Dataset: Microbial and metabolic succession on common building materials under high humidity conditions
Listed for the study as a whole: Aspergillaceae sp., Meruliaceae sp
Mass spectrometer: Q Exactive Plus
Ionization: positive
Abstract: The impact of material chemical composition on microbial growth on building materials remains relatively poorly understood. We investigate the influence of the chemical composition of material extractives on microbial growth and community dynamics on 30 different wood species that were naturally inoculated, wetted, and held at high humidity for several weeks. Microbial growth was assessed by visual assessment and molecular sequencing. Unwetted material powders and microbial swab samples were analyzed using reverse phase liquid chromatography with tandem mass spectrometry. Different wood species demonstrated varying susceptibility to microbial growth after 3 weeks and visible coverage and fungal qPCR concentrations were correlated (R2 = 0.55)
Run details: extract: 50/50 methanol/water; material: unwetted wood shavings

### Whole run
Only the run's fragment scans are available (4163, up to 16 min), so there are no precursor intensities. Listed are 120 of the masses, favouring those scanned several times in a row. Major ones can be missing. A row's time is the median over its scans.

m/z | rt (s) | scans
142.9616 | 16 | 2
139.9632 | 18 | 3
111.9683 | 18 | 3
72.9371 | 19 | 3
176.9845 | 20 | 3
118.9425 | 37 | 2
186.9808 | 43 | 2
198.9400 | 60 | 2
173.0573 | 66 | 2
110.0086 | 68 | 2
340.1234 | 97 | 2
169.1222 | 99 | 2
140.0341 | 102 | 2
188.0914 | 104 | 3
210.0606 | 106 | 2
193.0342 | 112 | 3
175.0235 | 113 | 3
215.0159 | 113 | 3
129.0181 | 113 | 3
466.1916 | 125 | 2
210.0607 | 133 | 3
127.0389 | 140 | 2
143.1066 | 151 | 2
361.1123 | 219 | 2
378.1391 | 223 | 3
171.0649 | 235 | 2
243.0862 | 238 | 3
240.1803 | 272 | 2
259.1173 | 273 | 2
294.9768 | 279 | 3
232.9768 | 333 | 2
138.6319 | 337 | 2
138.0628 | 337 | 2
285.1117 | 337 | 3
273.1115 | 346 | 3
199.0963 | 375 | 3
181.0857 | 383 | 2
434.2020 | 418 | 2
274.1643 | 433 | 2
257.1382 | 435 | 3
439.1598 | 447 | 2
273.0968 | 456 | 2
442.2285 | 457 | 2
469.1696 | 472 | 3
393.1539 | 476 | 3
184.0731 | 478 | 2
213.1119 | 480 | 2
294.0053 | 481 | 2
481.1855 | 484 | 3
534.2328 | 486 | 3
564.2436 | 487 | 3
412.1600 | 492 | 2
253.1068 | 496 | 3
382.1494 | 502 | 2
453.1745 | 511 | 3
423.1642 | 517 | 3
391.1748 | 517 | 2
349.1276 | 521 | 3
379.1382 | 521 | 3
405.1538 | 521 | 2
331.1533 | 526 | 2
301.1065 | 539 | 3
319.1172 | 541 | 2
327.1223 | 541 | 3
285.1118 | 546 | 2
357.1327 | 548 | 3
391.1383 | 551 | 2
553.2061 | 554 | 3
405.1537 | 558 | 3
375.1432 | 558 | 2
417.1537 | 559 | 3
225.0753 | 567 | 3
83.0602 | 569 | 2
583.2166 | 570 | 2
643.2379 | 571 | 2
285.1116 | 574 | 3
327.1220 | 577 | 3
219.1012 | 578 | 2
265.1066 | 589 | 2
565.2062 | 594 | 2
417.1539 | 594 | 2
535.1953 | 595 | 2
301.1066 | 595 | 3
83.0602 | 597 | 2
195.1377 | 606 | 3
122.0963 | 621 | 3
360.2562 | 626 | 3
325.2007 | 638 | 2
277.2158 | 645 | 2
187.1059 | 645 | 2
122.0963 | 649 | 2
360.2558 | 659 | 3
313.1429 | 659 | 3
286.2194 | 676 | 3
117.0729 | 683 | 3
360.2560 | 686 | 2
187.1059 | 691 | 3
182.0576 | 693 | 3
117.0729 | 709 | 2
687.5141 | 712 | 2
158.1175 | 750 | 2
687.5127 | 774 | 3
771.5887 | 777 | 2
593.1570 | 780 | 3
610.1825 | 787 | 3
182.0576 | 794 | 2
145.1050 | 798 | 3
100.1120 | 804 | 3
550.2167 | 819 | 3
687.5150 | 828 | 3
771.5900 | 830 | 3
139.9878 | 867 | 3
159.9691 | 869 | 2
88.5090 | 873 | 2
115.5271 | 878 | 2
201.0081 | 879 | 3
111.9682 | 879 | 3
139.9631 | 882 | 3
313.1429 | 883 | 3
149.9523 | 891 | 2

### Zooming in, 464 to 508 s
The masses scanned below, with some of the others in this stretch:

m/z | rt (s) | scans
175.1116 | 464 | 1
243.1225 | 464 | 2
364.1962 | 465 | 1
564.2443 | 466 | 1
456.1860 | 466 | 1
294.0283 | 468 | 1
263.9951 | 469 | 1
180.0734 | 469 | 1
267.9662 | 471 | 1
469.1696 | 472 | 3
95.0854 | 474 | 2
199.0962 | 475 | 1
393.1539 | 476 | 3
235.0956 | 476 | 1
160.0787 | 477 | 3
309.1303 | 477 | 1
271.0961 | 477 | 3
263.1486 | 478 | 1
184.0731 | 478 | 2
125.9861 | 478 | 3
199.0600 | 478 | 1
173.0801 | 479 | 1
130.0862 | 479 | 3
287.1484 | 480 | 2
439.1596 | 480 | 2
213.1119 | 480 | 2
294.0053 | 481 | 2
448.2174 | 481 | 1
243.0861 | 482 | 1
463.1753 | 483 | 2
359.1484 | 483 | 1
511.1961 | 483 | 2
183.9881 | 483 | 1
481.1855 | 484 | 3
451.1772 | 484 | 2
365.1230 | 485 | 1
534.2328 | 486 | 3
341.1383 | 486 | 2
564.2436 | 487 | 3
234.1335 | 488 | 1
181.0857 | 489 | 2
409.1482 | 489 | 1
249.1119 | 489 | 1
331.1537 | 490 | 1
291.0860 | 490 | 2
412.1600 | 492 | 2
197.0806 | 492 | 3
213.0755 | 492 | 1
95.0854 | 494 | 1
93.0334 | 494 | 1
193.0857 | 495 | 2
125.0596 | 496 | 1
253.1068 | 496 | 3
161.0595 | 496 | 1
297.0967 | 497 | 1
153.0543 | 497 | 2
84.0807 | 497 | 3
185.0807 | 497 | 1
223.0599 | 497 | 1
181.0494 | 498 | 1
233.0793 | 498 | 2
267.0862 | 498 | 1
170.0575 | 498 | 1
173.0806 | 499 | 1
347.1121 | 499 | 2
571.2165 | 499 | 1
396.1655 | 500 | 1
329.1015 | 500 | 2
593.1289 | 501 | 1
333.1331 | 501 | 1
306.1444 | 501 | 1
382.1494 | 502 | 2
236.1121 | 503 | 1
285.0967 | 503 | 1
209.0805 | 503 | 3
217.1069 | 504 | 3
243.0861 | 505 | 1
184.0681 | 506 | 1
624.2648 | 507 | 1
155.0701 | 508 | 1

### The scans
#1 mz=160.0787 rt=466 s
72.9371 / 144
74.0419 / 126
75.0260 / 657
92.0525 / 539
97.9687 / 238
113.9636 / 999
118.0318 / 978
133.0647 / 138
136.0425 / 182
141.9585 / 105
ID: Losses from the precursor: C3H6 to 118.0318.

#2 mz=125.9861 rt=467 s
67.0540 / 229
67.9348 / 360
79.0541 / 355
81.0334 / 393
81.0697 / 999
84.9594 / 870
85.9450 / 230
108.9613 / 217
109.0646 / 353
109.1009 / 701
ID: Unassigned.

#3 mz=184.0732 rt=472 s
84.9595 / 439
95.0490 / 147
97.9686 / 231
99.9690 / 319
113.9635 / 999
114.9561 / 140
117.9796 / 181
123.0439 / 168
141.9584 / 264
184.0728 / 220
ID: Ion formula probably C5H15NO4P+. The call may need more than this one scan. Some main peaks are unassigned, so the spectrum may be mixed.

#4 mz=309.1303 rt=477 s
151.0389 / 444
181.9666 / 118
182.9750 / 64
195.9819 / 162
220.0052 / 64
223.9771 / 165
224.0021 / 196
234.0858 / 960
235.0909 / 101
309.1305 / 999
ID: Likely formula C14H22O6 ([M+Na]+, ion C14H22NaO6+). This scan alone may not settle the call.
Assigned peaks: 309.1305 precursor | 234.0858 C11H15NaO4+• | 151.0389 C8H7O3+
Structure candidates for C14H22O6 [M+Na]+, most likely first: COc1cc(CCCO)cc(OC)c1OC(CO)CO: 43% | none of these: 57%

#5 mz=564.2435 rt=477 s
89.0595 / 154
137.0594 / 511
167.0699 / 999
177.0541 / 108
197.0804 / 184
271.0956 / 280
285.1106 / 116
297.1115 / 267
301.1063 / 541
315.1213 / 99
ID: Likely formula C28H34O11 ([M+NH4]+, ion C28H38NO11+).
Assigned peaks: 315.1213 C18H19O5+ | 301.1063 C17H17O5+ | 297.1115 C18H17O4+ | 285.1106 C17H17O4+ | 271.0956 C16H15O4+ | 197.0804 C10H13O4+ | 177.0541 C10H9O3+ | 167.0699 C9H11O3+ | 137.0594 C8H9O2+ | 89.0595 C4H9O2+

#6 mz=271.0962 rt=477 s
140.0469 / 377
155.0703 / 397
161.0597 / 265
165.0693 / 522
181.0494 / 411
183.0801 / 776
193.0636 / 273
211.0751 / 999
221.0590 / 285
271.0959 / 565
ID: Ion formula C16H15O4+; adduct and structure open. May be an in-source fragment.
Assigned peaks: 271.0959 precursor | 221.0590 C15H9O2+ | 211.0751 C14H11O2+ | 193.0636 C14H9O+ | 183.0801 C13H11O+ | 181.0494 C9H9O4+ | 165.0693 C13H9+ | 161.0597 C10H9O2+ | 155.0703 C8H11O3+ | 140.0469 C7H8O3+•

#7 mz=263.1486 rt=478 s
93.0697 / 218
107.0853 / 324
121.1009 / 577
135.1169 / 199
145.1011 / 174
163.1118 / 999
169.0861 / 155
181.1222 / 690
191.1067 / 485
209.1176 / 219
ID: Likely formula C12H22O6 ([M+H]+, ion C12H23O6+).
Assigned peaks: 209.1176 C12H17O3+ | 191.1067 C12H15O2+ | 181.1222 C11H17O2+ | 169.0861 C9H13O3+ | 163.1118 C11H15O+ | 145.1011 C11H13+ | 135.1169 C10H15+ | 121.1009 C9H13+ | 107.0853 C8H11+ | 93.0697 C7H9+

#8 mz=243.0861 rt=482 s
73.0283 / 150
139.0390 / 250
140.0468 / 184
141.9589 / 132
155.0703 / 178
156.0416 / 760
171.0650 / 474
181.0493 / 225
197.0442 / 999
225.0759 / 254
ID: Likely formula C11H14O6 ([M+H]+, ion C11H15O6+).
Assigned peaks: 225.0759 C11H13O5+ | 197.0442 C9H9O5+ | 181.0493 C9H9O4+ | 171.0650 C8H11O4+ | 156.0416 C7H8O4+• | 155.0703 C8H11O3+ | 140.0468 C7H8O3+• | 139.0390 C7H7O3+ | 73.0283 C3H5O2+

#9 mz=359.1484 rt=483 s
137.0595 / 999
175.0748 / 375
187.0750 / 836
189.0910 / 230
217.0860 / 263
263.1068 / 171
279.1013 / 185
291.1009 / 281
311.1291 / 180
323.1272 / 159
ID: Tentatively pinoresinol, COc1cc(C2OCC3C(c4ccc(O)c(OC)c4)OCC23)ccc1O or a related isomer (C20H22O6, [M+H]+).
Assigned peaks: 323.1272 C20H19O4+ | 291.1009 C19H15O3+ | 279.1013 C18H15O3+ | 263.1068 C18H15O2+ | 217.0860 C13H13O3+ | 189.0910 C12H13O2+ | 187.0750 C12H11O2+ | 175.0748 C11H11O2+ | 137.0595 C8H9O2+
Structure candidates for C20H22O6 [M+H]+, most likely first: pinoresinol, COc1cc(C2OCC3C(c4ccc(O)c(OC)c4)OCC23)ccc1O: 24% | COc1cc(C2c3cc(O)c(OC)cc3CC3C(O)OCC23)ccc1O: 8% | COc1ccc(C2OCC3C(c4ccc(OC)c(O)c4)OCC23)cc1O: 4% | COc1ccc(C2OCC3C(c4ccc(O)c(OC)c4)OCC23)cc1O: 4% | none of these: 60%

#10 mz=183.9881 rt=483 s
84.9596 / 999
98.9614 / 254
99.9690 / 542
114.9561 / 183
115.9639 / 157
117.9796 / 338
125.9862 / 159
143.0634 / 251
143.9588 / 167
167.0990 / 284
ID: No annotation.

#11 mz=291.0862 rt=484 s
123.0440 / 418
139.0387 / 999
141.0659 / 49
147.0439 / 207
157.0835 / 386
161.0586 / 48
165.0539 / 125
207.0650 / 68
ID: epicatechin, C15H14O6, [M+H]+, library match (level 2). SMILES Oc1cc(O)c2c(c1)OC(c1ccc(O)c(O)c1)C(O)C2 Alternative with the same formula: 3`,4,4`,5,7-Pentahydroxyflavan (Oc1cc(O)c2c(c1)OC(c1ccc(O)c(O)c1)CC2O).
Assigned peaks: 165.0539 C9H9O3+ | 161.0586 C10H9O2+ | 147.0439 C9H7O2+ | 139.0387 C7H7O3+ | 123.0440 C7H7O2+

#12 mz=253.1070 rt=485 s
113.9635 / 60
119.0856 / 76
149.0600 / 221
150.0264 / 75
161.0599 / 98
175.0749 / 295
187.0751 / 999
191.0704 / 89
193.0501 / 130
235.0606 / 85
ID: Likely formula C13H16O5 ([M+H]+, ion C13H17O5+).
Assigned peaks: 193.0501 C10H9O4+ | 191.0704 C11H11O3+ | 187.0751 C12H11O2+ | 175.0749 C11H11O2+ | 161.0599 C10H9O2+ | 149.0600 C9H9O2+ | 119.0856 C9H11+
Structure candidates for C13H16O5 [M+H]+, most likely first: CC(=O)c1cc2c(cc1O)OC(C(C)(O)CO)C2: 5% | leptothalenone A, COc1cc2c(c(O)c1C(C)O)C(=O)CCC2O: 3% | Cc1cc2c(cc1C1CC(O)C(CO)O1)OCO2: 3% | none of these: 89%

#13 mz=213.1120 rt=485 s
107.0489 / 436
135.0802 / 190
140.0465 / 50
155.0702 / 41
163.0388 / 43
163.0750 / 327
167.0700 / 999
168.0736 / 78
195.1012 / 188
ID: Ion formula C11H17O4+; adduct and structure open.
Assigned peaks: 195.1012 C11H15O3+ | 167.0700 C9H11O3+ | 163.0750 C10H11O2+ | 155.0702 C8H11O3+ | 135.0802 C9H11O+ | 107.0489 C7H7O+

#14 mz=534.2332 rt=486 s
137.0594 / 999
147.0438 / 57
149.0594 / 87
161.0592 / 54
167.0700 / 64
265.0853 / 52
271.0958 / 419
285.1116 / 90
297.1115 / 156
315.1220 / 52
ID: Likely formula C27H32O10 ([M+NH4]+, ion C27H36NO10+).
Assigned peaks: 315.1220 C18H19O5+ | 297.1115 C18H17O4+ | 285.1116 C17H17O4+ | 271.0958 C16H15O4+ | 265.0853 C17H13O3+ | 167.0700 C9H11O3+ | 161.0592 C10H9O2+ | 149.0594 C9H9O2+ | 147.0438 C9H7O2+ | 137.0594 C8H9O2+
Structure candidates for C27H32O10 [M+NH4]+, most likely first: COc1cc(C(O)C(CO)Oc2ccc(C(O)C(CO)c3ccc(O)c(OC)c3)cc2OC)ccc1O: 44% | COc1cc(C(O)C(CO)Oc2ccc(C(O)C(CO)Oc3ccccc3OC)cc2OC)ccc1O: 6% | none of these: 50%

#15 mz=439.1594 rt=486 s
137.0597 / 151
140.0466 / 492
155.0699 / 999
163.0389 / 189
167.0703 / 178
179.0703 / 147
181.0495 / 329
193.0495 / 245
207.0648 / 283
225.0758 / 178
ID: Likely formula C21H26O10 ([M+H]+, ion C21H27O10+).
Assigned peaks: 225.0758 C11H13O5+ | 207.0648 C11H11O4+ | 193.0495 C10H9O4+ | 181.0495 C9H9O4+ | 179.0703 C10H11O3+ | 167.0703 C9H11O3+ | 163.0389 C9H7O3+ | 155.0699 C8H11O3+ | 140.0466 C7H8O3+• | 137.0597 C8H9O2+

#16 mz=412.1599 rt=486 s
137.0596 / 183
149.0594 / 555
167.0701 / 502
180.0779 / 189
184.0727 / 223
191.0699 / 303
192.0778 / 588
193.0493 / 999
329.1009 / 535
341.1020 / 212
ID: Likely formula C19H22O9 ([M+NH4]+, ion C19H26NO9+).
Assigned peaks: 341.1020 C19H17O6+ | 329.1009 C18H17O6+ | 193.0493 C10H9O4+ | 192.0778 C11H12O3+• | 191.0699 C11H11O3+ | 180.0779 C10H12O3+• | 167.0701 C9H11O3+ | 149.0594 C9H9O2+ | 137.0596 C8H9O2+
Structure candidates for C19H22O9 [M+NH4]+, most likely first: COc1cc(C(=O)O)ccc1OC(CO)C(O)c1cc(OC)c(O)c(OC)c1 (in silico): 14% | none of these: 86%

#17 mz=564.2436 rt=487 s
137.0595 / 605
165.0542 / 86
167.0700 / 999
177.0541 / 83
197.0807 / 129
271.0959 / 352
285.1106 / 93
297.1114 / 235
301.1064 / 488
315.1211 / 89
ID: Likely formula C28H34O11 ([M+NH4]+, ion C28H38NO11+).
Assigned peaks: 315.1211 C18H19O5+ | 301.1064 C17H17O5+ | 297.1114 C18H17O4+ | 285.1106 C17H17O4+ | 271.0959 C16H15O4+ | 197.0807 C10H13O4+ | 177.0541 C10H9O3+ | 167.0700 C9H11O3+ | 165.0542 C9H9O3+ | 137.0595 C8H9O2+

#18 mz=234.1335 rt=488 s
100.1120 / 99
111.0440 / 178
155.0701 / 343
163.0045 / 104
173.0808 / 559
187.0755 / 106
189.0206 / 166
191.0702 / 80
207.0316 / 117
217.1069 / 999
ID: Ion formula C10H20NO5+; adduct and structure open.
Assigned peaks: 217.1069 C10H17O5+ | 173.0808 C8H13O4+ | 155.0701 C8H11O3+ | 111.0440 C6H7O2+

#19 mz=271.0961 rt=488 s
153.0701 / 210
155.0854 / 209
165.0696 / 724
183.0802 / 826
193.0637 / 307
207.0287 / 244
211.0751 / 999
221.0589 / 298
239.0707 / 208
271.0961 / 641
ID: Ion formula C16H15O4+; adduct and structure open. Class: Stilbenes. May be an in-source fragment.
Assigned peaks: 271.0961 precursor | 239.0707 C15H11O3+ | 221.0589 C15H9O2+ | 211.0751 C14H11O2+ | 193.0637 C14H9O+ | 183.0802 C13H11O+ | 165.0696 C13H9+ | 155.0854 C12H11+ | 153.0701 C12H9+

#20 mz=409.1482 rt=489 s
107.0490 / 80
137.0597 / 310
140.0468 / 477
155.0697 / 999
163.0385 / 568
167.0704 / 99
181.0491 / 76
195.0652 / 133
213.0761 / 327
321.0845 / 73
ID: Ion formula probably C20H25O9+.
Assigned peaks: 213.0761 C10H13O5+ | 195.0652 C10H11O4+ | 181.0491 C9H9O4+ | 167.0704 C9H11O3+ | 163.0385 C9H7O3+ | 155.0697 C8H11O3+ | 140.0468 C7H8O3+• | 137.0597 C8H9O2+ | 107.0490 C7H7O+

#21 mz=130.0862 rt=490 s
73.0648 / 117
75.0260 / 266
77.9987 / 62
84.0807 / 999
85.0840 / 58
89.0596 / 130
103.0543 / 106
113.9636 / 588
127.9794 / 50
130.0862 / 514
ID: Likely formula C6H11NO2 ([M+H]+, ion C6H12NO2+).
Assigned peaks: 130.0862 precursor | 89.0596 C4H9O2+ | 84.0807 C5H10N+ | 73.0648 C4H9O+
Structure candidates for C6H11NO2 [M+H]+, most likely first: Pipecolic acid, O=C(O)C1CCCCN1: 11% | cycloleucine, NC1(C(=O)O)CCCC1: 4% | none of these: 85%

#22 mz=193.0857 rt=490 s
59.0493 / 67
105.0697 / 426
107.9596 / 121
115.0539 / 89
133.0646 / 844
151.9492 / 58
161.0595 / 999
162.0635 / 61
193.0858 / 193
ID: Ion formula C11H13O3+; adduct and structure open.
Assigned peaks: 193.0858 precursor | 161.0595 C10H9O2+ | 133.0646 C9H9O+ | 115.0539 C9H7+ | 105.0697 C8H9+ | 59.0493 C3H7O+

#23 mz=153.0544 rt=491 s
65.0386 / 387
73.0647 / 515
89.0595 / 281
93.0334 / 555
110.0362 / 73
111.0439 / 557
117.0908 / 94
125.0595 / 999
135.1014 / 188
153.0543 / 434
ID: C8H8O3, [M+H]+: Vanillin or an isomer (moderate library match). COc1cc(C=O)ccc1O Could also be 3-Methylsalicylic acid (Cc1cccc(C(=O)O)c1O).
Assigned peaks: 153.0543 precursor | 125.0595 C7H9O2+ | 111.0439 C6H7O2+ | 93.0334 C6H5O+ | 65.0386 C5H5+

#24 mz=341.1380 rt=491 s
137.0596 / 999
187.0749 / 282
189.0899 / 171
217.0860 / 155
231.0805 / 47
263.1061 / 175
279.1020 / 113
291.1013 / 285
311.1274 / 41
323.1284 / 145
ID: Appears at about the same time as scan 9, and the two masses fit one molecule, C20H22O6, as [M+H]+ there and [M+H-H2O]+ here. That would make the ion C20H21O5+.
Assigned peaks: 323.1284 C20H19O4+ | 311.1274 C19H19O4+ | 291.1013 C19H15O3+ | 279.1020 C18H15O3+ | 263.1061 C18H15O2+ | 231.0805 C17H11O+ | 217.0860 C13H13O3+ | 189.0899 C12H13O2+ | 187.0749 C12H11O2+ | 137.0596 C8H9O2+

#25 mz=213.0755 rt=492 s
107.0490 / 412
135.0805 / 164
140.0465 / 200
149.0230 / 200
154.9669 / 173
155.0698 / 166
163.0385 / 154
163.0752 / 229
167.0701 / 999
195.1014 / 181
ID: Ion formula C10H13O5+; adduct and structure open.
Assigned peaks: 167.0701 C9H11O3+ | 163.0385 C9H7O3+ | 155.0698 C8H11O3+ | 149.0230 C8H5O3+ | 140.0465 C7H8O3+• | 135.0805 C9H11O+ | 107.0490 C7H7O+

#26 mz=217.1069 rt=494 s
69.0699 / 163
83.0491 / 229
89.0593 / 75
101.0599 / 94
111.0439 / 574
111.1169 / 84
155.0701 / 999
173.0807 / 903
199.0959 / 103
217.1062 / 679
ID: Ion formula C10H17O5+; adduct and structure open.
Assigned peaks: 217.1062 precursor | 199.0959 C10H15O4+ | 173.0807 C8H13O4+ | 155.0701 C8H11O3+ | 111.1169 C8H15+ | 111.0439 C6H7O2+ | 101.0599 C5H9O2+ | 89.0593 C4H9O2+ | 83.0491 C5H7O+ | 69.0699 C5H9+

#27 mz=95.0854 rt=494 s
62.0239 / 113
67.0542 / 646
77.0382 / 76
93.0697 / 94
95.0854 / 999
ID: Ion formula C7H11+; adduct and structure open. May be an in-source fragment.
Assigned peaks: 95.0854 precursor | 67.0542 C5H7+

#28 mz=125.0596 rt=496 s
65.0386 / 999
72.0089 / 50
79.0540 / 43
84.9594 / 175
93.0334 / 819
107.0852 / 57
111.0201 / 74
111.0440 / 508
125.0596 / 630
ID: Ion formula C7H9O2+; adduct and structure open. May be an in-source fragment.
Assigned peaks: 125.0596 precursor | 111.0440 C6H7O2+ | 93.0334 C6H5O+ | 79.0540 C6H7+ | 65.0386 C5H5+

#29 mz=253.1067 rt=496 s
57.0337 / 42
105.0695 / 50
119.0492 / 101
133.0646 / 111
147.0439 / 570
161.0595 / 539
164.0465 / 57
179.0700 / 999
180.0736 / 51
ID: Ion formula C13H17O5+; adduct and structure open.
Assigned peaks: 179.0700 C10H11O3+ | 161.0595 C10H9O2+ | 147.0439 C9H7O2+ | 133.0646 C9H9O+ | 119.0492 C8H7O+ | 105.0695 C8H9+ | 57.0337 C3H5O+
Structure candidates for C13H16O5 [M+H]+, most likely first: COc1cc(C=CC=O)ccc1OC(CO)CO: 28% | none of these: 72%

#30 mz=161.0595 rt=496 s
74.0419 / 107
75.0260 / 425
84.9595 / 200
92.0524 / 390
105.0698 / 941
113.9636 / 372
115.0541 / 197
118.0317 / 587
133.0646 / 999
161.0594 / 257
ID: Ion formula C10H9O2+; adduct and structure open.

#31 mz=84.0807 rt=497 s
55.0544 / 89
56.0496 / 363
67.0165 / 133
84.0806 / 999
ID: Ion formula C5H10N+; adduct and structure open.
Assigned peaks: 84.0806 precursor | 56.0496 C3H6N+ | 55.0544 C4H7+

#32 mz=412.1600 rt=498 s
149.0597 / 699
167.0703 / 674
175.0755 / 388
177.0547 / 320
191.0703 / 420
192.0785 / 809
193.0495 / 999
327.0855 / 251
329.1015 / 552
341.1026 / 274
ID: Likely formula C19H22O9 ([M+NH4]+, ion C19H26NO9+).
Assigned peaks: 341.1026 C19H17O6+ | 329.1015 C18H17O6+ | 327.0855 C18H15O6+ | 193.0495 C10H9O4+ | 192.0785 C11H12O3+• | 191.0703 C11H11O3+ | 177.0547 C10H9O3+ | 175.0755 C11H11O2+ | 167.0703 C9H11O3+ | 149.0597 C9H9O2+
Structure candidates for C19H22O9 [M+NH4]+, most likely first: COc1cc(C(=O)O)ccc1OC(CO)C(O)c1cc(OC)c(O)c(OC)c1 (in silico): 14% | none of these: 86%

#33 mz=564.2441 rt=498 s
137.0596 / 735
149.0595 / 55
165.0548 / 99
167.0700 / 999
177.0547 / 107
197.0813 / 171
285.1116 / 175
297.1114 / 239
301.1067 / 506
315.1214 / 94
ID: Likely formula C28H34O11 ([M+NH4]+, ion C28H38NO11+).
Assigned peaks: 315.1214 C18H19O5+ | 301.1067 C17H17O5+ | 297.1114 C18H17O4+ | 285.1116 C17H17O4+ | 197.0813 C10H13O4+ | 177.0547 C10H9O3+ | 167.0700 C9H11O3+ | 165.0548 C9H9O3+ | 149.0595 C9H9O2+ | 137.0596 C8H9O2+

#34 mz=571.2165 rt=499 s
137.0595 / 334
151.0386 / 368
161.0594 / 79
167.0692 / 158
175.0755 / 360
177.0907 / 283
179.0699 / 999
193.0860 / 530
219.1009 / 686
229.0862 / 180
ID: Likely formula C30H34O11 ([M+H]+, ion C30H35O11+).
Assigned peaks: 229.0862 C14H13O3+ | 219.1009 C13H15O3+ | 193.0860 C11H13O3+ | 179.0699 C10H11O3+ | 177.0907 C11H13O2+ | 175.0755 C11H11O2+ | 167.0692 C9H11O3+ | 161.0594 C10H9O2+ | 151.0386 C8H7O3+ | 137.0595 C8H9O2+

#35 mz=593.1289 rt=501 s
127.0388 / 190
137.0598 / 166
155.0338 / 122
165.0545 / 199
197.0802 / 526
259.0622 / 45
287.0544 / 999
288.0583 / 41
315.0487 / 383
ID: Ion formula probably C30H25O13+.
Assigned peaks: 315.0487 C16H11O7+ | 287.0544 C15H11O6+ | 197.0802 C10H13O4+ | 165.0545 C9H9O3+ | 155.0338 C7H7O4+ | 137.0598 C8H9O2+ | 127.0388 C6H7O3+

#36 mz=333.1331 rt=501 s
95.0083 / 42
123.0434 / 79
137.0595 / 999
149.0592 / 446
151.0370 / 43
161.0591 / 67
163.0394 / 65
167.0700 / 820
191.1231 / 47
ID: Ion formula C18H21O6+; adduct and structure open.
Assigned peaks: 167.0700 C9H11O3+ | 163.0394 C9H7O3+ | 161.0591 C10H9O2+ | 149.0592 C9H9O2+ | 137.0595 C8H9O2+ | 123.0434 C7H7O2+

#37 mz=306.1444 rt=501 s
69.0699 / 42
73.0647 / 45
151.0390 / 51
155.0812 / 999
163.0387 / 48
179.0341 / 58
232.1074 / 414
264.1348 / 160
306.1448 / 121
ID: Formula candidates: C15H20N3O4+ 0.88. The first would be C15H19N3O4 as [M+H]+. Assuming C15H20N3O4+: peaks explained: 264.1348 C13H18N3O3+, 232.1074 C12H14N3O2+, 179.0341 C9H7O4+, 163.0387 C9H7O3+, 155.0812 C7H11N2O2+, 151.0390 C8H7O3+, 73.0647 C4H9O+, 69.0699 C5H9+. Losses from the precursor: C2H2O to 264.1348.

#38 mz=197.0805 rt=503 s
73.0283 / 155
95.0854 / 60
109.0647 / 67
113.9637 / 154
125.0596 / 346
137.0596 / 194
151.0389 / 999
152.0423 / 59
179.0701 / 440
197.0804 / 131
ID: Ion formula C10H13O4+; adduct and structure open.
Assigned peaks: 197.0804 precursor | 179.0701 C10H11O3+ | 151.0389 C8H7O3+ | 137.0596 C8H9O2+ | 125.0596 C7H9O2+ | 109.0647 C7H9O+ | 95.0854 C7H11+ | 73.0283 C3H5O2+

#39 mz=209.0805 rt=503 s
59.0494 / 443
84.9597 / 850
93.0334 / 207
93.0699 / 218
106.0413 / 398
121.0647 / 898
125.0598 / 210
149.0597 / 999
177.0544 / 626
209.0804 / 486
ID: Ion formula C11H13O4+; adduct and structure open.
Assigned peaks: 209.0804 precursor | 177.0544 C10H9O3+ | 149.0597 C9H9O2+ | 125.0598 C7H9O2+ | 121.0647 C8H9O+ | 106.0413 C7H6O+• | 93.0699 C7H9+ | 93.0334 C6H5O+ | 59.0494 C3H7O+
Structure candidates for C11H12O4 [M+H]+, most likely first: Sinapaldehyde, COc1cc(C=CC=O)cc(OC)c1O: 19% | Methyl ferulate, COC(=O)C=Cc1ccc(O)c(OC)c1: 6% | none of these: 75%

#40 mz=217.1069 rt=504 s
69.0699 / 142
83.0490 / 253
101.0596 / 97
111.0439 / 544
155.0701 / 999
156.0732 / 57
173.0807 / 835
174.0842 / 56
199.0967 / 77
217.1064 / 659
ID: Ion formula C10H17O5+; adduct and structure open.
Assigned peaks: 217.1064 precursor | 199.0967 C10H15O4+ | 173.0807 C8H13O4+ | 155.0701 C8H11O3+ | 111.0439 C6H7O2+ | 101.0596 C5H9O2+ | 83.0490 C5H7O+ | 69.0699 C5H9+

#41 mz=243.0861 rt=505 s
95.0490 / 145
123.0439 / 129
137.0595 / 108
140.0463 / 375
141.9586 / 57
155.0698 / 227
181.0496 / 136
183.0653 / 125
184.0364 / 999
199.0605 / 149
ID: Likely formula C11H14O6 ([M+H]+, ion C11H15O6+).
Assigned peaks: 199.0605 C9H11O5+ | 184.0364 C8H8O5+• | 183.0653 C9H11O4+ | 181.0496 C9H9O4+ | 155.0698 C8H11O3+ | 140.0463 C7H8O3+• | 137.0595 C8H9O2+ | 123.0439 C7H7O2+ | 95.0490 C6H7O+
Structure candidates for C11H14O6 [M+H]+, most likely first: syringylglycerol, COc1cc(C(=O)OCCO)cc(OC)c1O: 9% | 4-(2-hydroxyethoxy)-3,5-dimethoxybenzoic acid, COc1cc(C(=O)O)cc(OC)c1OCCO: 5% | 2,3-dihydroxy-1-(4-hydroxy-3,5-dimethoxyphenyl)propan-1-one, COc1cc(C(=O)C(O)CO)cc(OC)c1O: 3% | none of these: 83%

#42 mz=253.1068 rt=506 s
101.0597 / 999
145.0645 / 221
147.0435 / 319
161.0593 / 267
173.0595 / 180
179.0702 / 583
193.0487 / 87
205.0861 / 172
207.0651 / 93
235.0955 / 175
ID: Likely formula C13H16O5 ([M+H]+, ion C13H17O5+).
Assigned peaks: 235.0955 C13H15O4+ | 207.0651 C11H11O4+ | 205.0861 C12H13O3+ | 193.0487 C10H9O4+ | 179.0702 C10H11O3+ | 173.0595 C11H9O2+ | 161.0593 C10H9O2+ | 147.0435 C9H7O2+ | 145.0645 C10H9O+ | 101.0597 C5H9O2+

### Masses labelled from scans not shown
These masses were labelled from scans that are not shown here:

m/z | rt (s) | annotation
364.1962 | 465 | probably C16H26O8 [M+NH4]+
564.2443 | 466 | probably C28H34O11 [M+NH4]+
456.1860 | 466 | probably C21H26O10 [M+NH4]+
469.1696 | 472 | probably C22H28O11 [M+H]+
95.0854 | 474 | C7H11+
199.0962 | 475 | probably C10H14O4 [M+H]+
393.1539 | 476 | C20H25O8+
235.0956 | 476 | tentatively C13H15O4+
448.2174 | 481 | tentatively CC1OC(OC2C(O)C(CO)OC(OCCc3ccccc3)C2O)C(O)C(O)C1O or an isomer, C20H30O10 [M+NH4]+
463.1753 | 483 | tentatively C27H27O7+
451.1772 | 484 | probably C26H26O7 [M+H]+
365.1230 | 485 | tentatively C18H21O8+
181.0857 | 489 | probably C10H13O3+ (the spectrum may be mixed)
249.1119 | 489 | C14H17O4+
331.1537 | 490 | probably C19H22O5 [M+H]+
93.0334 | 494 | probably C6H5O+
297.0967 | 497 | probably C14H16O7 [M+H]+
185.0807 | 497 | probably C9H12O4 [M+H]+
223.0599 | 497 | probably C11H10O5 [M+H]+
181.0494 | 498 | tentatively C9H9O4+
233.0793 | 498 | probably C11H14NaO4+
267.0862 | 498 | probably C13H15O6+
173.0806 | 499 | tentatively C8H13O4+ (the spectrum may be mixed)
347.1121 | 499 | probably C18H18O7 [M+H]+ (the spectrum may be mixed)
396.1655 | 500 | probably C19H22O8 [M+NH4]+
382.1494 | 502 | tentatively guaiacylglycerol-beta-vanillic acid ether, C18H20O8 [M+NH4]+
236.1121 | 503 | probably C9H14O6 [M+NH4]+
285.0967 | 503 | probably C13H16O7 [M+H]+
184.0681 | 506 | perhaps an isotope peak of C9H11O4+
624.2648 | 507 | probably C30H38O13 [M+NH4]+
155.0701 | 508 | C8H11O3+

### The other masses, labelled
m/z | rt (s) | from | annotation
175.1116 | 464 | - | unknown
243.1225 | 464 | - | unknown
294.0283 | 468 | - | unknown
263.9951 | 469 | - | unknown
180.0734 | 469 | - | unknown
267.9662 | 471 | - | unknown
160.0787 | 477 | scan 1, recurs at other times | unknown (perhaps background, or a peak's tail)
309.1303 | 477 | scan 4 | probably C14H22O6 [M+Na]+
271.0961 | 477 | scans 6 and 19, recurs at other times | C16H15O4+ (perhaps background, or a peak's tail)
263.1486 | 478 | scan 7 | probably C12H22O6 [M+H]+
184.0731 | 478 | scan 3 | tentatively C5H15NO4P+ (the spectrum may be mixed)
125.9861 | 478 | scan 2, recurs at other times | unknown (perhaps background, or a peak's tail)
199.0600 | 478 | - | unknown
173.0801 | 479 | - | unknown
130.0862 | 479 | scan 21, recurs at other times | probably C6H11NO2 [M+H]+ (perhaps background, or a peak's tail)
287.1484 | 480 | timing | probably [M+H]+ of the molecule that gives 309.1303 (C14H22O6)
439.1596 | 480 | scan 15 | probably C21H26O10 [M+H]+
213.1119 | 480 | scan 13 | C11H17O4+
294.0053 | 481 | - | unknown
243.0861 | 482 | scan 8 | probably C11H14O6 [M+H]+
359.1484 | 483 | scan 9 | tentatively pinoresinol or an isomer, C20H22O6 [M+H]+
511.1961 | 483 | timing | probably [M+H-2H2O]+ of the molecule that gives 564.2436 (C28H34O11)
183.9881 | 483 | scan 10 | unknown
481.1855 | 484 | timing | probably [M+H-2H2O]+ of the molecule that gives 534.2328 (C27H32O10)
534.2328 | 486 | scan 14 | probably C27H32O10 [M+NH4]+
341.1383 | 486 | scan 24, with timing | probably [M+H-H2O]+ of the molecule that gives 359.1484 (tentatively pinoresinol or an isomer)
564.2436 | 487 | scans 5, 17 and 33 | probably C28H34O11 [M+NH4]+
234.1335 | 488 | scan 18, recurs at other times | C10H20NO5+ (perhaps background, or a peak's tail)
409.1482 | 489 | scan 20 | tentatively C20H25O9+
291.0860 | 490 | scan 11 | putatively epicatechin or an isomer, C15H14O6 [M+H]+
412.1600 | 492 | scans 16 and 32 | probably C19H22O9 [M+NH4]+
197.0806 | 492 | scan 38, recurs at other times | C10H13O4+ (perhaps background, or a peak's tail)
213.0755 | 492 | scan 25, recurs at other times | C10H13O5+ (perhaps background, or a peak's tail)
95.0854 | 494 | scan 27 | C7H11+
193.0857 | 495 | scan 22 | C11H13O3+
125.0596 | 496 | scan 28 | C7H9O2+
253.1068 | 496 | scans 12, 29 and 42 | probably C13H16O5 [M+H]+
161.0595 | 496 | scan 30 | probably C10H9O2+
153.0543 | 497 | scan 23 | tentatively Vanillin or an isomer, C8H8O3 [M+H]+
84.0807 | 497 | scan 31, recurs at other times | C5H10N+ (perhaps background, or a peak's tail)
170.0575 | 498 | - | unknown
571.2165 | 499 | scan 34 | probably C30H34O11 [M+H]+
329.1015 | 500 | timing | probably [M+H-2H2O]+ of the molecule that gives 382.1494 (tentatively guaiacylglycerol-beta-vanillic acid ether)
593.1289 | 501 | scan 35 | tentatively C30H25O13+
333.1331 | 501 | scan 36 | C18H21O6+
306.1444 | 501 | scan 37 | unknown
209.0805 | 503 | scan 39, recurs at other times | C11H13O4+ (perhaps background, or a peak's tail)
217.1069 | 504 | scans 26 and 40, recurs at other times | C10H17O5+ (perhaps background, or a peak's tail)
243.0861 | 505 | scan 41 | probably C11H14O6 [M+H]+

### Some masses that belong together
- At 477 s, 2 masses probably come from one molecule, C14H22O6: 309.1303 [M+Na]+ and 287.1484 [M+H]+.
- At 483 s, 2 masses probably come from one molecule, tentatively pinoresinol or an isomer (C20H22O6): 359.1484 [M+H]+ and 341.1383 [M+H-H2O]+.
- At 486 s, 2 masses probably come from one molecule, C27H32O10: 534.2328 [M+NH4]+ and 481.1855 [M+H-2H2O]+.
- At 487 s, 2 masses probably come from one molecule, C28H34O11: 564.2436 [M+NH4]+ and 511.1961 [M+H-2H2O]+.
- At 502 s, 2 masses probably come from one molecule, tentatively guaiacylglycerol-beta-vanillic acid ether (C18H20O8): 382.1494 [M+NH4]+ and 329.1015 [M+H-2H2O]+.